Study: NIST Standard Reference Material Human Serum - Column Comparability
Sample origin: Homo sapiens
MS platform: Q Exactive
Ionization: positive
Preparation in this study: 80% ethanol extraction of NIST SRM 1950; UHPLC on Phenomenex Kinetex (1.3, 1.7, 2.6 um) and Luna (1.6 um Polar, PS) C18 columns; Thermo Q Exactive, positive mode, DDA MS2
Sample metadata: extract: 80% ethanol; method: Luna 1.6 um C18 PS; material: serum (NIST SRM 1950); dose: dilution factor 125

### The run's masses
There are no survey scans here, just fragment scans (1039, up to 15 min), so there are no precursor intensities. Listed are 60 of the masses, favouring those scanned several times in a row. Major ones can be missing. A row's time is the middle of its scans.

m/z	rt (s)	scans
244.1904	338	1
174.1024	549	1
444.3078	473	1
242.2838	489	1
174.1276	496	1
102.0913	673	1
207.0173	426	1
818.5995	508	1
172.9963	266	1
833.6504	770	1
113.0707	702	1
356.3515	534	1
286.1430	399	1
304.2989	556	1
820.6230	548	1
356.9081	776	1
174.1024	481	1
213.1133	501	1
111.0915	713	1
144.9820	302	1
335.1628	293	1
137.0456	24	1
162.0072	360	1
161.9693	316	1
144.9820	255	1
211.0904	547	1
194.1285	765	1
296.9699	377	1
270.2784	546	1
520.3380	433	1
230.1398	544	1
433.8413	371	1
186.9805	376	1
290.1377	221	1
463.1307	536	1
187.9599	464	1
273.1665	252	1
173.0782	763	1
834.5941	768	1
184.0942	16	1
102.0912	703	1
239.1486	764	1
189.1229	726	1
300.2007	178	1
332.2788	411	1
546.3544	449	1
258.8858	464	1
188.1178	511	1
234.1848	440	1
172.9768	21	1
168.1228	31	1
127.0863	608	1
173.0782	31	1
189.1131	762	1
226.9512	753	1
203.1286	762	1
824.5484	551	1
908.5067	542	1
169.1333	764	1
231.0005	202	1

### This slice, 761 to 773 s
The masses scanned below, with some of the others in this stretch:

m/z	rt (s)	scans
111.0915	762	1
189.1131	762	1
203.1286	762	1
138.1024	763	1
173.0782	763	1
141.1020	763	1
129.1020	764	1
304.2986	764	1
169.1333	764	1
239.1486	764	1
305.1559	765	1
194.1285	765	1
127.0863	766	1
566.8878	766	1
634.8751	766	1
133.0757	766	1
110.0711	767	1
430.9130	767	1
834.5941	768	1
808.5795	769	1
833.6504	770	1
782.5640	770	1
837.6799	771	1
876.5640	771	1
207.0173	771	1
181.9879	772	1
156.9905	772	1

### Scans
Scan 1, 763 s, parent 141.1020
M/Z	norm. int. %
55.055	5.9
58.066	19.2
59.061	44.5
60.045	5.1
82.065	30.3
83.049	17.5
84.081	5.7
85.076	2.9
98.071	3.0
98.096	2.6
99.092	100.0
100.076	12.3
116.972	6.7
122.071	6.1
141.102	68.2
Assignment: Likely formula C7H12N2O ([M+H]+, ion C7H13N2O+). (p = 0.82).
Peak formulas, by exact mass:
- m/z 55.055 C4H7+ loss of C3H6N2O
- m/z 58.066 C3H8N+ loss of C4H5NO
- m/z 59.061 C2H7N2+ loss of C5H6O
- m/z 60.045 C2H6NO+ loss of C5H7N
- m/z 82.065 C5H8N+ loss of C2H5NO
- m/z 83.049 C5H7O+ loss of C2H6N2
- m/z 84.081 C5H10N+ loss of C2H3NO
- m/z 99.092 C5H11N2+ loss of C2H2O
- m/z 100.076 C5H10NO+ loss of C2H3N
- m/z 141.102 C7H13N2O+ precursor

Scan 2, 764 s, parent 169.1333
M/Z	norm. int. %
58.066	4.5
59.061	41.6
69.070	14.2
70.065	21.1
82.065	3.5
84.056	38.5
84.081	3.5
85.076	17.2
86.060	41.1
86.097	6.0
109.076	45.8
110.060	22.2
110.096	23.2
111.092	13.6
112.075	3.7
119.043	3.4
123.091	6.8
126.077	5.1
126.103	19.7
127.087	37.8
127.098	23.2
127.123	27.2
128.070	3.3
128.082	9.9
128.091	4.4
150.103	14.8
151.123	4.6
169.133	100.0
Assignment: Likely formula C9H16N2O ([M+H]+, ion C9H17N2O+). (p = 0.79).
Peak formulas, by exact mass:
- m/z 58.066 C3H8N+
- m/z 59.061 C2H7N2+
- m/z 69.070 C5H9+
- m/z 70.065 C4H8N+ loss of C5H9NO
- m/z 82.065 C5H8N+ loss of C4H9NO
- m/z 84.081 C5H10N+ loss of C4H7NO
- m/z 85.076 C4H9N2+ loss of C5H8O
- m/z 86.060 C4H8NO+ loss of C5H9N
- m/z 86.097 C5H12N+ loss of C4H5NO
- m/z 109.076 C6H9N2+ loss of C3H8O
- m/z 110.060 C6H8NO+ loss of C3H9N
- m/z 110.096 C7H12N+ loss of C2H5NO
- m/z 111.092 C6H11N2+ loss of C3H6O
- m/z 112.075 C6H10NO+ loss of C3H7N
- m/z 123.091 C7H11N2+ loss of C2H6O
- m/z 127.087 C6H11N2O+ loss of C3H6
- m/z 127.123 C7H15N2+ loss of C2H2O
- m/z 151.123 C9H15N2+ loss of H2O
- m/z 169.133 C9H17N2O+ precursor

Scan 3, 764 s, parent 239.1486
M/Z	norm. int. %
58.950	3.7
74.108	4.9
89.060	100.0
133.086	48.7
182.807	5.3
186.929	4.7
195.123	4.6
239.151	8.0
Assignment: Likely pentaethylene glycol, OCCOCCOCCOCCOCCO (C10H22O6, [M+H]+). (p = 0.88).
Peak formulas, by exact mass:
- m/z 89.060 C4H9O2+ (*CCOCCO)
- m/z 133.086 C6H13O3+ (*CCOCCOCCO)
- m/z 195.123 C8H19O5+ loss of C2H4O
- m/z 239.151 C10H23O6+ precursor
Candidates for C10H22O6 [M+H]+, with the chance of each:
- pentaethylene glycol, OCCOCCOCCOCCOCCO (0.88)
- other (0.12)

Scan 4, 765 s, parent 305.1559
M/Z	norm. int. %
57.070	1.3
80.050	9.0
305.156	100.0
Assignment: The ion is C12H26NaO7+. Another ion of the same compound would help confirm this.

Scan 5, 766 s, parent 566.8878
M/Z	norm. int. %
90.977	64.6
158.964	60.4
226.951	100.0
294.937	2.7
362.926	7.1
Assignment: Reads as salt cluster ion. (p = 0.80)

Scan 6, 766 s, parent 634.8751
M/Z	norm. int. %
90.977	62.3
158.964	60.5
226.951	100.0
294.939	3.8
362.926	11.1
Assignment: Reads as salt cluster ion. (p = 0.80)

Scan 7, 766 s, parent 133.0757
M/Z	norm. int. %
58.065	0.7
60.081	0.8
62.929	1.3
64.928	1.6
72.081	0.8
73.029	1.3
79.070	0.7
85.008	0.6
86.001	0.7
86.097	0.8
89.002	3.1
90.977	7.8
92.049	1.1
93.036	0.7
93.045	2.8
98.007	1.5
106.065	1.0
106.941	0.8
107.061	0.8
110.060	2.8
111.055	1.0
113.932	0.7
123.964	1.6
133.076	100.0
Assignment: Tentative composition C8H9N2+. Another ion of the same compound would help confirm this.

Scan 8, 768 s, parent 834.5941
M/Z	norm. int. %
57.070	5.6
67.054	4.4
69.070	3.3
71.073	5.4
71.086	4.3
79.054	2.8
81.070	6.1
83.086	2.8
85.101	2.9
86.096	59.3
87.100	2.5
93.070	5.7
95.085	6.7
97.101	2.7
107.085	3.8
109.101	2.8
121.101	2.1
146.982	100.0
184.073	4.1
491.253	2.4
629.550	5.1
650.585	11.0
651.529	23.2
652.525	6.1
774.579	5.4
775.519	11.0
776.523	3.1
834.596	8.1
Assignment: Likely formula C46H86NO8P ([M+Na]+, ion C46H86NNaO8P+). (p = 0.82). Class: Glycerophospholipids.
Peak formulas, by exact mass:
- m/z 57.070 C4H9+
- m/z 67.054 C5H7+
- m/z 71.086 C5H11+
- m/z 81.070 C6H9+
- m/z 86.096 C5H12N+
- m/z 93.070 C7H9+
- m/z 95.085 C7H11+
- m/z 146.982 C2H5NaO4P+
- m/z 629.550 C41H73O4+
- m/z 834.596 C46H86NNaO8P+ precursor

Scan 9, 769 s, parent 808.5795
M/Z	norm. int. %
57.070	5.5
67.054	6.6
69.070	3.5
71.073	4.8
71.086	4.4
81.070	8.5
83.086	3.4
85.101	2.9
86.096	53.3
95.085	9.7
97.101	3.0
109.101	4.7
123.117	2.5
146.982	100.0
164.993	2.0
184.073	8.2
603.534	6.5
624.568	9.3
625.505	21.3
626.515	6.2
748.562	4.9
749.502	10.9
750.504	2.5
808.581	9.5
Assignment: Tentative composition C44H84NNaO8P+. (p = 0.81).
Peak formulas, by exact mass:
- m/z 57.070 C4H9+
- m/z 67.054 C5H7+
- m/z 71.086 C5H11+
- m/z 81.070 C6H9+
- m/z 86.096 C5H12N+
- m/z 95.085 C7H11+
- m/z 109.101 C8H13+
- m/z 146.982 C2H5NaO4P+
- m/z 808.581 C44H84NNaO8P+ precursor

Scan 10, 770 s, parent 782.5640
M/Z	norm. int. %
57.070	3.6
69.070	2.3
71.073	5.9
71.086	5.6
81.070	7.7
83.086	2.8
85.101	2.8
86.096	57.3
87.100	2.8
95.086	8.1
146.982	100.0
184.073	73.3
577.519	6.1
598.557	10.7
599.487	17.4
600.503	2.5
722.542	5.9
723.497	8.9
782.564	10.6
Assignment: Likely formula C42H82NO8P ([M+Na]+, ion C42H82NNaO8P+). (p = 0.73). Class: Glycerophospholipids.
Peak formulas, by exact mass:
- m/z 71.086 C5H11+
- m/z 81.070 C6H9+
- m/z 86.096 C5H12N+
- m/z 95.086 C7H11+
- m/z 146.982 C2H5NaO4P+
- m/z 577.519 C37H69O4+
- m/z 598.557 C40H72NO2+
- m/z 782.564 C42H82NNaO8P+ precursor

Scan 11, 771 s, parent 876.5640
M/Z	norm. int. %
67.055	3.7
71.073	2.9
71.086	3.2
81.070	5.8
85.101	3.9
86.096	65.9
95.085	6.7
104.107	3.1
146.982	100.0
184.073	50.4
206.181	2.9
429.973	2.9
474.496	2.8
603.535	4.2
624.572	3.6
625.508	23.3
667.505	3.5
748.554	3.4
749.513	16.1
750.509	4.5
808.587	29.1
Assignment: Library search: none. Formula: undetermined.

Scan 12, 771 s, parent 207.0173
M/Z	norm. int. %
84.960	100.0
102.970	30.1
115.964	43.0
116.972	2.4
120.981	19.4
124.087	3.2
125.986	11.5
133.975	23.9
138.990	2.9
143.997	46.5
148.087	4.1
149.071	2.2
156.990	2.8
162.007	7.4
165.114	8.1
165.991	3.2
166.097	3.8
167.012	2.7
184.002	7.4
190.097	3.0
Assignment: Reads as inorganic or metal-containing ion. (p = 0.80)

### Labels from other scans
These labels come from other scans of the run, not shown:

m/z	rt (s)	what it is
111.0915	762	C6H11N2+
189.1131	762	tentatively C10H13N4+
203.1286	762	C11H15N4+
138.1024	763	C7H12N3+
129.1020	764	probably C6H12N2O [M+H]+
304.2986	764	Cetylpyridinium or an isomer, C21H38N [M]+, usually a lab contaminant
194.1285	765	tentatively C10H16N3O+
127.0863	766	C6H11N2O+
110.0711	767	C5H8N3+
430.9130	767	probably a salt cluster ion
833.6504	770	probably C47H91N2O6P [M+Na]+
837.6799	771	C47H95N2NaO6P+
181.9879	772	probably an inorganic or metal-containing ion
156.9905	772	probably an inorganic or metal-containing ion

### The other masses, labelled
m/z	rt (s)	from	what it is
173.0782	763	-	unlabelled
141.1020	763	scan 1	probably C7H12N2O [M+H]+
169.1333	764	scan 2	probably C9H16N2O [M+H]+
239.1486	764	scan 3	likely pentaethylene glycol, C10H22O6 [M+H]+, usually a lab contaminant
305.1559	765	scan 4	probably C12H26NaO7+
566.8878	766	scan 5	probably a salt cluster ion
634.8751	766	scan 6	probably a salt cluster ion
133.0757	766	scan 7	tentatively C8H9N2+
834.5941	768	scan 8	probably C46H86NO8P [M+Na]+
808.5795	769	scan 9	tentatively C44H84NNaO8P+
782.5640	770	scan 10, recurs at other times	probably C42H82NO8P [M+Na]+ (perhaps background, or a peak's tail)
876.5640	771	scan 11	unlabelled
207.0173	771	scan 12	probably an inorganic or metal-containing ion